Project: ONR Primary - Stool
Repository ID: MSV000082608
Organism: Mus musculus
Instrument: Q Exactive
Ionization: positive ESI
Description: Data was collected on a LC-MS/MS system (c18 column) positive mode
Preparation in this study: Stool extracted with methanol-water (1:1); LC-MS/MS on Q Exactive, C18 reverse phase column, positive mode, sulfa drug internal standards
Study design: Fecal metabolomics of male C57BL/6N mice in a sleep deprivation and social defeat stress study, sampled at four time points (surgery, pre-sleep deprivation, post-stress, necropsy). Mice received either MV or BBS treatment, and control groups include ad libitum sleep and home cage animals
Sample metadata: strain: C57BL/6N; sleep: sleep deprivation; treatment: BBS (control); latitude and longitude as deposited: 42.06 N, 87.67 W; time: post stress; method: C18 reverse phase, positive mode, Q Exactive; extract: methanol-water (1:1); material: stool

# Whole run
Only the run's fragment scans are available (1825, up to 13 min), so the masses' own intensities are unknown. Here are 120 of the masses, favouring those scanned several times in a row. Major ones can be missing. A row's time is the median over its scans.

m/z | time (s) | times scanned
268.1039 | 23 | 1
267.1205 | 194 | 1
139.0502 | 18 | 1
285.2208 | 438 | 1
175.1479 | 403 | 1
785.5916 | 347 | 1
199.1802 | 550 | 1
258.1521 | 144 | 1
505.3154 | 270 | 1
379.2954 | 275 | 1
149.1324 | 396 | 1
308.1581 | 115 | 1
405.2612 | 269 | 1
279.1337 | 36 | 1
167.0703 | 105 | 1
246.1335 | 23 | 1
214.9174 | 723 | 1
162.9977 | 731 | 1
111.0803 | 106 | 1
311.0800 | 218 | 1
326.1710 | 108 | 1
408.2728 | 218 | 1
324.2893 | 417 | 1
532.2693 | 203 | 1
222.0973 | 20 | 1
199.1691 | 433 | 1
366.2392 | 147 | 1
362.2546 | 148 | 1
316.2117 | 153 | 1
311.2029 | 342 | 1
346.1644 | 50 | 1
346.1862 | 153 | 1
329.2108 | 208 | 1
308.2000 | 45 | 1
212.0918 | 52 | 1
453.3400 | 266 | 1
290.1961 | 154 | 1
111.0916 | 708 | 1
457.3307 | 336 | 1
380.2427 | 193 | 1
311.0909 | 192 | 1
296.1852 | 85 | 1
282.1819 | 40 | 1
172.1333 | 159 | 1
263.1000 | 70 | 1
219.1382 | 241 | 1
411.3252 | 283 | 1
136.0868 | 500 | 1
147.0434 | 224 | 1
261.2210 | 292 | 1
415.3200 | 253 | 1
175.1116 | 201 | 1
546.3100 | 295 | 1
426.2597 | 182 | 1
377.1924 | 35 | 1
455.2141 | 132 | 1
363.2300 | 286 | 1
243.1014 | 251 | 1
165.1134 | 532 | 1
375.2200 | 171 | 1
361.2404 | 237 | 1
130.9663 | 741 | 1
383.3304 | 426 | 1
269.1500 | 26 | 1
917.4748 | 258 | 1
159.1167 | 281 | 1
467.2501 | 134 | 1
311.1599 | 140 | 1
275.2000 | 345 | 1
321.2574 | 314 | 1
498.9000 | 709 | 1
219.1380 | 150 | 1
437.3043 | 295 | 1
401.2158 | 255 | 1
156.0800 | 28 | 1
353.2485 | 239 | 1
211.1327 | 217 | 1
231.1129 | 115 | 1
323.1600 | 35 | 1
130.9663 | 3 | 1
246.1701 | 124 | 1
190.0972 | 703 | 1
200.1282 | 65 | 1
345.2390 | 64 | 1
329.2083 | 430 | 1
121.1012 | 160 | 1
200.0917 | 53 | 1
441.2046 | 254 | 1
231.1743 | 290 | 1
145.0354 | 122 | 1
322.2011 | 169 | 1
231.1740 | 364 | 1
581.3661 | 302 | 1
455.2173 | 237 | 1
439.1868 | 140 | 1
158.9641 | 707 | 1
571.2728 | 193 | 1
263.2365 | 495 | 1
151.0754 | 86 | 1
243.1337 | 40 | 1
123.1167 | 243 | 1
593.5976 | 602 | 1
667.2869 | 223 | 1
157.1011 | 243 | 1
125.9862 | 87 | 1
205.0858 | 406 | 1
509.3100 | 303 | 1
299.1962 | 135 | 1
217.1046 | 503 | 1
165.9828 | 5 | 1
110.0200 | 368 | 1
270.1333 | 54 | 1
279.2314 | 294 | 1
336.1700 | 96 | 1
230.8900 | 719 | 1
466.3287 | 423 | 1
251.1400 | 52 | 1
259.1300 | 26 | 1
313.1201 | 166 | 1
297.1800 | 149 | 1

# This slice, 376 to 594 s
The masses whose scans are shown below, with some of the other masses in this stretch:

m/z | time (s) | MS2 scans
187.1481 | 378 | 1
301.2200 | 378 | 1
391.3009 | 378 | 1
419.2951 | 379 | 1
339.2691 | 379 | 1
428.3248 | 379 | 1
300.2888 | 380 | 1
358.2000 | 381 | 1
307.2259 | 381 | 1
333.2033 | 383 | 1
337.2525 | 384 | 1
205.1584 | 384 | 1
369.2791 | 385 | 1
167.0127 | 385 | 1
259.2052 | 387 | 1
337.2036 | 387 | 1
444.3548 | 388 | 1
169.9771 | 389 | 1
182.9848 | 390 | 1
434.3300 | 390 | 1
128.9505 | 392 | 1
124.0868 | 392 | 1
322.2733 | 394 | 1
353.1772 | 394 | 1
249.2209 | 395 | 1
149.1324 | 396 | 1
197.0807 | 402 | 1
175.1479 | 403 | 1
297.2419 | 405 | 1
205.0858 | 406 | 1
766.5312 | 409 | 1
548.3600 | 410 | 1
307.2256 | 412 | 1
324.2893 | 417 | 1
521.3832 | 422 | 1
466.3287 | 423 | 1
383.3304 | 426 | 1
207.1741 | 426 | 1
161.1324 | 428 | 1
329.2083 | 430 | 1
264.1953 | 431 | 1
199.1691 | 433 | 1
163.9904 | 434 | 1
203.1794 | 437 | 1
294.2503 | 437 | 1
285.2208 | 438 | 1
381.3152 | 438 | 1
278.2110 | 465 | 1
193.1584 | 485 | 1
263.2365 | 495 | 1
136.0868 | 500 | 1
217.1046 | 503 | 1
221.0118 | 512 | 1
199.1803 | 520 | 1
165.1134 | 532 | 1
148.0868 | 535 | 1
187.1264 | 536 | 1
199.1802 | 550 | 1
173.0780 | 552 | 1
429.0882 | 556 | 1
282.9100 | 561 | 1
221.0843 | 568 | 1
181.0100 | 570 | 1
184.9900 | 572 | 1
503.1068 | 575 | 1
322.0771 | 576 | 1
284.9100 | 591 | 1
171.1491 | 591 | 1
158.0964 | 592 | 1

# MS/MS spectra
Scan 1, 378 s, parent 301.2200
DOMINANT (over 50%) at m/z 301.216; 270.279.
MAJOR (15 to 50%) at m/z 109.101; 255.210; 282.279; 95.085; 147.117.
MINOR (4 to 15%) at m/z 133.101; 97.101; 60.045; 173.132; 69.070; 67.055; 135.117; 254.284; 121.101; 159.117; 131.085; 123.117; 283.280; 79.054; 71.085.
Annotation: Small ions: 123.117 C9H15+, 109.101 C8H13+, 97.101 C7H13+, 95.085 C7H11+, 79.054 C6H7+, 71.085 C5H11+, 69.070 C5H9+, 67.055 C5H7+, 60.045 C2H6NO+.

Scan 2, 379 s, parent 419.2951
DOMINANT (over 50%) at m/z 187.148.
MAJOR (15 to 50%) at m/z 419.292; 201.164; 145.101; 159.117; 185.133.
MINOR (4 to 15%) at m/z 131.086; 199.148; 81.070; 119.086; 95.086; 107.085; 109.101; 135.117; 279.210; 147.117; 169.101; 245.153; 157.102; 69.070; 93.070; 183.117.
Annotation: Tentative composition C29H39O2+. Another ion of the same compound would help confirm this. (p = 0.73).
Assigned peaks:
  m/z 69.070 C5H9+
  m/z 81.070 C6H9+
  m/z 93.070 C7H9+
  m/z 95.086 C7H11+
  m/z 107.085 C8H11+
  m/z 109.101 C8H13+
  m/z 119.086 C9H11+
  m/z 131.086 C10H11+
  m/z 135.117 C10H15+
  m/z 145.101 C11H13+
  m/z 147.117 C11H15+
  m/z 157.102 C12H13+
  m/z 159.117 C12H15+
  m/z 169.101 C13H13+
  m/z 183.117 C14H15+
  m/z 185.133 C14H17+
  m/z 187.148 C14H19+
  m/z 199.148 C15H19+
  m/z 201.164 C15H21+
  m/z 245.153 C16H21O2+
  m/z 279.210 C21H27+
  m/z 419.292 C29H39O2+ (precursor)

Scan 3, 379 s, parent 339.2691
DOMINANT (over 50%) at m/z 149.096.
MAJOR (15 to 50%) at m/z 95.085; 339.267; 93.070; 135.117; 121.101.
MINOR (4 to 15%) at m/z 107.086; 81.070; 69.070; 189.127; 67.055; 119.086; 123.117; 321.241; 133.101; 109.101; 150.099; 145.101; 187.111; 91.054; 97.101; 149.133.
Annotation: Ranked ion formulas (unconfirmed): C24H35O+, score 0.55. If C24H35O+: fragment formulas: 189.127 C13H17O+, 187.111 C13H15O+, 149.133 C11H17+, 149.096 C10H13O+, 145.101 C11H13+, 135.117 C10H15+, 133.101 C10H13+, 123.117 C9H15+, 121.101 C9H13+, 119.086 C9H11+, 109.101 C8H13+, 107.086 C8H11+, 97.101 C7H13+, 95.085 C7H11+, 93.070 C7H9+, 91.054 C7H7+, 81.070 C6H9+, 69.070 C5H9+, 67.055 C5H7+.

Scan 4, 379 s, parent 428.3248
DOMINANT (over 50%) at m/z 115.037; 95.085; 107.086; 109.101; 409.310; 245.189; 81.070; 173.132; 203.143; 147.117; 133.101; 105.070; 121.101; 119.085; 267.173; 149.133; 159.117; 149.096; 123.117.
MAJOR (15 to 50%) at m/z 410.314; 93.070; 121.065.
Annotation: Tentative composition C28H43O3+. The selected precursor is its M+1 isotope peak. (p = 0.60)

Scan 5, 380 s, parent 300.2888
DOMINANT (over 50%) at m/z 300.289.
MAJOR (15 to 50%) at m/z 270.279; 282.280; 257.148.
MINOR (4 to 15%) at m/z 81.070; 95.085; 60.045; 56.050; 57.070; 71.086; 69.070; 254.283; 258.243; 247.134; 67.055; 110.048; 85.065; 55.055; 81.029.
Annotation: The ion is C18H38NO2+. (p = 0.99).
Assigned peaks:
  m/z 55.055 C4H7+
  m/z 56.050 C3H6N+
  m/z 57.070 C4H9+
  m/z 60.045 C2H6NO+
  m/z 67.055 C5H7+
  m/z 69.070 C5H9+
  m/z 71.086 C5H11+
  m/z 81.070 C6H9+
  m/z 85.065 C5H9O+
  m/z 95.085 C7H11+
  m/z 258.243 C15H32NO2+
  m/z 270.279 C17H36NO+
  m/z 282.280 C18H36NO+
  m/z 300.289 C18H38NO2+ (precursor)
Possible structures for C18H37NO2 [M+H]+ (probability):
  3-dehydro-sphinganine, CCCCCCCCCCCCCCCC(=O)C(N)CO (0.37)
  6-dodecyl-2-(hydroxymethyl)piperidin-3-ol, CCCCCCCCCCCCC1CCC(O)C(CO)N1 (0.03)
  not listed (0.60)

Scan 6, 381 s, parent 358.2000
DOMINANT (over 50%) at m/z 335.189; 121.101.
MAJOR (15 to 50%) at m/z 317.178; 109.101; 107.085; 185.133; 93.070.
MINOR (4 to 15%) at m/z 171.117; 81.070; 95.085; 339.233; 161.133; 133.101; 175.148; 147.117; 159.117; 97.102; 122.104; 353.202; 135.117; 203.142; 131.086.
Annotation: Small ions: 171.117 C13H15+, 161.133 C12H17+, 159.117 C12H15+, 147.117 C11H15+, 135.117 C10H15+, 133.101 C10H13+, 131.086 C10H11+, 121.101 C9H13+, 109.101 C8H13+, 107.085 C8H11+, 97.102 C7H13+, 95.085 C7H11+, 93.070 C7H9+, 81.070 C6H9+.

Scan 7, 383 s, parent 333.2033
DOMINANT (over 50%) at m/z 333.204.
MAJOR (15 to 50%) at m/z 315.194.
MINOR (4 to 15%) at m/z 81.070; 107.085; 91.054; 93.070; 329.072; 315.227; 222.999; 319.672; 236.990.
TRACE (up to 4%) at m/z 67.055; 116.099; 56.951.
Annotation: Tentative composition C18H30NaO4+. (p = 0.87).
Assigned peaks:
  m/z 67.055 C5H7+
  m/z 81.070 C6H9+
  m/z 91.054 C7H7+
  m/z 93.070 C7H9+
  m/z 107.085 C8H11+
  m/z 315.194 C18H28NaO3+
  m/z 333.204 C18H30NaO4+ (precursor)

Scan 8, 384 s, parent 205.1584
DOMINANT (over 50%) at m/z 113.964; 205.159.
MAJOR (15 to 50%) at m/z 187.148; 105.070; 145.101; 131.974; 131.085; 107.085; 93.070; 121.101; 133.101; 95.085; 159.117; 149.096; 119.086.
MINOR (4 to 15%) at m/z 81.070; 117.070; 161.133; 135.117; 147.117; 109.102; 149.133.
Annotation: The ion is C14H21O+. (p = 1.00).
Assigned peaks:
  m/z 81.070 C6H9+
  m/z 93.070 C7H9+
  m/z 95.085 C7H11+
  m/z 105.070 C8H9+
  m/z 107.085 C8H11+
  m/z 109.102 C8H13+
  m/z 117.070 C9H9+
  m/z 119.086 C9H11+
  m/z 121.101 C9H13+
  m/z 131.085 C10H11+
  m/z 133.101 C10H13+
  m/z 135.117 C10H15+
  m/z 145.101 C11H13+
  m/z 147.117 C11H15+
  m/z 149.096 C10H13O+
  m/z 149.133 C11H17+
  m/z 159.117 C12H15+
  m/z 161.133 C12H17+
  m/z 187.148 C14H19+
  m/z 205.159 C14H21O+ (precursor)

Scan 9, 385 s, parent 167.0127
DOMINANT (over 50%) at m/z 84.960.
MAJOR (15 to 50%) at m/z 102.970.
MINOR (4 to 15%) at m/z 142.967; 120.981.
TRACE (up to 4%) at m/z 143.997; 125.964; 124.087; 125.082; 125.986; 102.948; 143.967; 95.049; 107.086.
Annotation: Reads as inorganic or metal-containing ion. (p = 0.80)

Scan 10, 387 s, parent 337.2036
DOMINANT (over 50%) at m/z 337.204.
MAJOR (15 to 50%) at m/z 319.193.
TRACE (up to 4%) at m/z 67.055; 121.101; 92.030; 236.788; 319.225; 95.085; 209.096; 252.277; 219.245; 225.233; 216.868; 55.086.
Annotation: Mass differences fit H2O to 319.193. Ranked ion formulas (unconfirmed): C19H30ClN2O+, score 0.53; C16H33O5S+, score 0.21; C18H30N2O2P+, score 0.14. The first would be C19H29ClN2O as [M+H]+. If C19H30ClN2O+: fragment formulas: 319.193 C19H28ClN2+, 121.101 C9H13+, 95.085 C7H11+, 67.055 C5H7+.

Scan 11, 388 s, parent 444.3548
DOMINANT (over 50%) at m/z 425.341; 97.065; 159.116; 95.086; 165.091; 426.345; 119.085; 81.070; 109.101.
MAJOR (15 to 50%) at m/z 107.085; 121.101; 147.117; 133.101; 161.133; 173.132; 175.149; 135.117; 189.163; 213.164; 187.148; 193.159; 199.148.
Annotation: The ion is C29H47O3+. The selected precursor is its M+1 isotope peak. (p = 0.97)

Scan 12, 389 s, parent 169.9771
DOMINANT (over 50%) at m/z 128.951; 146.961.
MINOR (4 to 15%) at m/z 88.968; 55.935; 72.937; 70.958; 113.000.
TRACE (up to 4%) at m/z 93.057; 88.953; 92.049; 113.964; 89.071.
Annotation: Reads as inorganic or metal-containing ion. (p = 0.80)

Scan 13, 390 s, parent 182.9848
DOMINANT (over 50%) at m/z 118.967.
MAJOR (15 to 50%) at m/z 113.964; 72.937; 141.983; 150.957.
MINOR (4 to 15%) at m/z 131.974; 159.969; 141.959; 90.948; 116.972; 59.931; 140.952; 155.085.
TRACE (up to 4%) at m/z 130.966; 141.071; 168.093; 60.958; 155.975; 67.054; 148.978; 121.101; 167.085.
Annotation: Reads as inorganic or metal-containing ion. (p = 0.80)

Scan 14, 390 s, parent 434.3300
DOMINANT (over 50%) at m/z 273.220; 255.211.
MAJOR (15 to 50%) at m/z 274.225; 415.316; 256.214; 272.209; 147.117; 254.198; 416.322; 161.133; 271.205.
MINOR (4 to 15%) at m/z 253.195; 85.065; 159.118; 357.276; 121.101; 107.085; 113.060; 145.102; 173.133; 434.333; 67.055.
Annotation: Small ions: 173.133 C13H17+, 161.133 C12H17+, 159.118 C12H15+, 147.117 C11H15+, 145.102 C11H13+, 121.101 C9H13+, 113.060 C6H9O2+, 107.085 C8H11+, 85.065 C5H9O+, 67.055 C5H7+.

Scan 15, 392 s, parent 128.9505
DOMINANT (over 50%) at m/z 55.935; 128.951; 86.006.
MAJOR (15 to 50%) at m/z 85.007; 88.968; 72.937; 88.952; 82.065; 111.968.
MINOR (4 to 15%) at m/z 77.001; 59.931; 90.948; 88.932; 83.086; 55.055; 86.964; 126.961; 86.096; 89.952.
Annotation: Reads as inorganic or metal-containing ion. (p = 0.80)

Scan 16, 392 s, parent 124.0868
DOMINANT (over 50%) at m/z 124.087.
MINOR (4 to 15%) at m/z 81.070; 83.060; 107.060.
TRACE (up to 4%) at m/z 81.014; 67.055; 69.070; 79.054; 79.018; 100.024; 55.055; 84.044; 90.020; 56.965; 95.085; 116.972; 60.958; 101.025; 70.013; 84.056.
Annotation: The ion is C6H10N3+.

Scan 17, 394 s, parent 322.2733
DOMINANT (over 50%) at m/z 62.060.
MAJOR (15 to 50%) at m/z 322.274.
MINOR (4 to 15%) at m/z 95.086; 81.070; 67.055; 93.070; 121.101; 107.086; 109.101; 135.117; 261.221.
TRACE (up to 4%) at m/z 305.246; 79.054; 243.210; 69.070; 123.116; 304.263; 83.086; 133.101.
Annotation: Tentatively the lipid NAE 18:3 (C20H35NO2, [M+H]+). (p = 0.98).
Assigned peaks:
  m/z 62.060 C2H8NO+
  m/z 67.055 C5H7+
  m/z 81.070 C6H9+
  m/z 93.070 C7H9+
  m/z 95.086 C7H11+
  m/z 107.086 C8H11+
  m/z 109.101 C8H13+
  m/z 121.101 C9H13+
  m/z 135.117 C10H15+
  m/z 261.221 C18H29O+
  m/z 322.274 C20H36NO2+ (precursor)

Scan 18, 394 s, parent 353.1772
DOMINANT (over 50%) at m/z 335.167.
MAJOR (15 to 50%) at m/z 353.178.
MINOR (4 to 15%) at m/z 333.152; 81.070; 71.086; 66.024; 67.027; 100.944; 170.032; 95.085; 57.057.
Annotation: The ion is C20H22FN4O+. This scan alone may not settle the call. (p = 0.91).
Assigned peaks:
  m/z 71.086 C5H11+
  m/z 81.070 C6H9+
  m/z 95.085 C7H11+
  m/z 335.167 C20H20FN4+
  m/z 353.178 C20H22FN4O+ (precursor)

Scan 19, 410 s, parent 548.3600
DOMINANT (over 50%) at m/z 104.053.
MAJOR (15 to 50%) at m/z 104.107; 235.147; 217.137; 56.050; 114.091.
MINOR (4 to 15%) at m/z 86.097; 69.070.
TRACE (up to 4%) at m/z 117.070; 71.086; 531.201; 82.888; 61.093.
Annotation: Small ions: 114.091 C6H12NO+, 104.107 C5H14NO+, 86.097 C5H12N+, 69.070 C5H9+, 56.050 C3H6N+.

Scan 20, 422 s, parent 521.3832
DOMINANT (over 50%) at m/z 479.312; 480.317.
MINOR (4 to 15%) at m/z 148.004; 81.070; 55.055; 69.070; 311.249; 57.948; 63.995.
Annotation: Small ions: 81.070 C6H9+, 69.070 C5H9+, 55.055 C4H7+.

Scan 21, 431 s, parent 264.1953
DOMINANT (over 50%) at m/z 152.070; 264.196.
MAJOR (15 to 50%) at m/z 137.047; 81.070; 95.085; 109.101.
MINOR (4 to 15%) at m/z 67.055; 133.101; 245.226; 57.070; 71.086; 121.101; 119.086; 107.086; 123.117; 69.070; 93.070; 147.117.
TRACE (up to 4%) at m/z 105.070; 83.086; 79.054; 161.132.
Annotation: C16H26NO2+; most likely C16H25NO2 as [M+H]+. No structure assigned. (p = 0.82).
Assigned peaks:
  m/z 57.070 C4H9+
  m/z 67.055 C5H7+
  m/z 69.070 C5H9+
  m/z 71.086 C5H11+
  m/z 81.070 C6H9+
  m/z 93.070 C7H9+
  m/z 95.085 C7H11+
  m/z 107.086 C8H11+
  m/z 109.101 C8H13+
  m/z 119.086 C9H11+
  m/z 121.101 C9H13+
  m/z 123.117 C9H15+
  m/z 133.101 C10H13+
  m/z 137.047 C7H7NO2+•
  m/z 147.117 C11H15+
  m/z 152.070 C8H10NO2+
  m/z 264.196 C16H26NO2+ (precursor)
Possible structures for C16H25NO2 [M+H]+ (probability):
  2-ethylhexyl 4-(methylamino)benzoate, CCCCC(CC)COC(=O)c1ccc(NC)cc1 (0.36)
  octan-2-yl 4-(methylamino)benzoate, CCCCCCC(C)OC(=O)c1ccc(NC)cc1 (0.05)
  octyl 4-(methylamino)benzoate, CCCCCCCCOC(=O)c1ccc(NC)cc1 (in silico) (0.03)
  not listed (0.56)

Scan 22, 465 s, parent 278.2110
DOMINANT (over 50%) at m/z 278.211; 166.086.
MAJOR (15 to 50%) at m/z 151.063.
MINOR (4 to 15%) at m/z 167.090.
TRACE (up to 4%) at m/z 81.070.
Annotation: [M+H]+ of C17H27NO2: 2-Ethylhexyl 4-(dimethylamino)benzoate, CCCCC(CC)COC(=O)c1ccc(N(C)C)cc1. (p = 0.93). Likely class: Benzene and substituted derivatives.
Assigned peaks:
  m/z 151.063 C8H9NO2+•
  m/z 166.086 C9H12NO2+ (piece *OC(=O)c1ccc(N(C)C)cc1)
  m/z 278.211 C17H28NO2+ (precursor)
Possible structures for C17H27NO2 [M+H]+ (probability):
  2-Ethylhexyl 4-(dimethylamino)benzoate, CCCCC(CC)COC(=O)c1ccc(N(C)C)cc1 (0.93)
  not listed (0.07)

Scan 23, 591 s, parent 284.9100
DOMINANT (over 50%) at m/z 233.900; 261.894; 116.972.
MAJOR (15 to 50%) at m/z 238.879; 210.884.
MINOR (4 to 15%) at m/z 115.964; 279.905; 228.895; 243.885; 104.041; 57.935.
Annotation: Reads as inorganic or metal-containing ion. (p = 0.80)

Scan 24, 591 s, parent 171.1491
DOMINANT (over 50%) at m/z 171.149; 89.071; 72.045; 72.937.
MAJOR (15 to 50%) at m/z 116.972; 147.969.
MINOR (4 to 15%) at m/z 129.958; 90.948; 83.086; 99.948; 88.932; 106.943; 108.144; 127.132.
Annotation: [M+H]+ of C9H18N2O; best candidate, uncertain: 3-Cyclohexyl-1,1-dimethylurea, CN(C)C(=O)NC1CCCCC1. This scan alone may not settle the call. (p = 0.64).
Assigned peaks:
  m/z 72.045 C3H6NO+
  m/z 83.086 C6H11+
  m/z 89.071 C3H9N2O+
  m/z 171.149 C9H19N2O+ (precursor)
Possible structures for C9H18N2O [M+H]+ (probability):
  3-Cyclohexyl-1,1-dimethylurea, CN(C)C(=O)NC1CCCCC1 (0.64)
  not listed (0.36)

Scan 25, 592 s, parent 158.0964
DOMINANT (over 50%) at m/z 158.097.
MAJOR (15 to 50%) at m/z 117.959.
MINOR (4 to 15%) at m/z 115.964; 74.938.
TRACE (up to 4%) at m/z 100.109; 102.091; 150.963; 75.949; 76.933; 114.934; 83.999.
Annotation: Reads as inorganic or metal-containing ion. This scan alone may not settle the call. (p = 0.78)

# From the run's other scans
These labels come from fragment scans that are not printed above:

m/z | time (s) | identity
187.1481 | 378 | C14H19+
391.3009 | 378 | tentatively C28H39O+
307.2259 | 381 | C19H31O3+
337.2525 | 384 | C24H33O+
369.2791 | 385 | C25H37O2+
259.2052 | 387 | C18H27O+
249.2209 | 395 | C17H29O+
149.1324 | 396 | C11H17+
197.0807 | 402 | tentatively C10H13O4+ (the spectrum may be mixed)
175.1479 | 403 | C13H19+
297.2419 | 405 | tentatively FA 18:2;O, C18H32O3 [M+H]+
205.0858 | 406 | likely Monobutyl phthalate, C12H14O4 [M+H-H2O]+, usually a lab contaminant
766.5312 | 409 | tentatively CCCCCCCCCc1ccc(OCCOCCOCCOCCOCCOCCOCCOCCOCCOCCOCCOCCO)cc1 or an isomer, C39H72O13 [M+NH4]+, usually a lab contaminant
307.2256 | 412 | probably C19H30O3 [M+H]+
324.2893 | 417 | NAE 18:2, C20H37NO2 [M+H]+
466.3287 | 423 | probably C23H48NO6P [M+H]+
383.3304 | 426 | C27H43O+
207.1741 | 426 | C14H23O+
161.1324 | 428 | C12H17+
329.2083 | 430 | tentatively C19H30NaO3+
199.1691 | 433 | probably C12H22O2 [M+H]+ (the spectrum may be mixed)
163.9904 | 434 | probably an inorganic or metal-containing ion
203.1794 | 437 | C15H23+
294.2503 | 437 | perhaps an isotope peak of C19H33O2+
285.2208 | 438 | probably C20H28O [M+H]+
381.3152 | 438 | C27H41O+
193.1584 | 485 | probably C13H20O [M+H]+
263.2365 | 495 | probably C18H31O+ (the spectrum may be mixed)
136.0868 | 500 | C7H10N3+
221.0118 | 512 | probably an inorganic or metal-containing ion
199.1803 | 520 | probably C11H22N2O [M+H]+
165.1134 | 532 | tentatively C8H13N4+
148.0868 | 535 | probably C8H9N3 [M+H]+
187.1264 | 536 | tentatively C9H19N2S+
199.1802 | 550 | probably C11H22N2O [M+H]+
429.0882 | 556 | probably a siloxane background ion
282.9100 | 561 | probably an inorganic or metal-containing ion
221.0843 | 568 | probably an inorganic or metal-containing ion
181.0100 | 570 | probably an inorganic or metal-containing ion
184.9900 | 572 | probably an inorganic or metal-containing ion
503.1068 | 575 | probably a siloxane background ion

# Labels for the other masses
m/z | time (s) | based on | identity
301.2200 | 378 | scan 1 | unassigned
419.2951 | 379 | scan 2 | tentatively C29H39O2+
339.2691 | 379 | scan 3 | unassigned
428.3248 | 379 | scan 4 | perhaps an isotope peak of C28H43O3+
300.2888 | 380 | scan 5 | C18H38NO2+
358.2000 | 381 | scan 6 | unassigned
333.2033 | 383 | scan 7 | tentatively C18H30NaO4+
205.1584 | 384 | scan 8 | C14H21O+
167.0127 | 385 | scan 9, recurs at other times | probably an inorganic or metal-containing ion (perhaps background, or a peak's tail)
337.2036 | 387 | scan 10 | unassigned
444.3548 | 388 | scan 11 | perhaps an isotope peak of C29H47O3+
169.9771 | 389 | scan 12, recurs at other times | probably an inorganic or metal-containing ion (perhaps background, or a peak's tail)
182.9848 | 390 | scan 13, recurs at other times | probably an inorganic or metal-containing ion (perhaps background, or a peak's tail)
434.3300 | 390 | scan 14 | unassigned
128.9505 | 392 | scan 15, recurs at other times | probably an inorganic or metal-containing ion (perhaps background, or a peak's tail)
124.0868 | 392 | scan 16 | probably C6H10N3+
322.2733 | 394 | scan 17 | tentatively NAE 18:3, C20H35NO2 [M+H]+
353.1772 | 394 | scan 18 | probably C20H22FN4O+
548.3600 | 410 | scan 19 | unassigned
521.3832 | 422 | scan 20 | unassigned
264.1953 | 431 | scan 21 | probably C16H25NO2 [M+H]+
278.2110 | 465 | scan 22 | 2-Ethylhexyl 4-(dimethylamino)benzoate, C17H27NO2 [M+H]+
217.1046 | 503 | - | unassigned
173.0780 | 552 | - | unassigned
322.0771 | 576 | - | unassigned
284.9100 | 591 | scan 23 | probably an inorganic or metal-containing ion
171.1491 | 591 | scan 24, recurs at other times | tentatively 3-Cyclohexyl-1,1-dimethylurea, C9H18N2O [M+H]+ (perhaps background, or a peak's tail)
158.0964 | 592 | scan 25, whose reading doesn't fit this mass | unassigned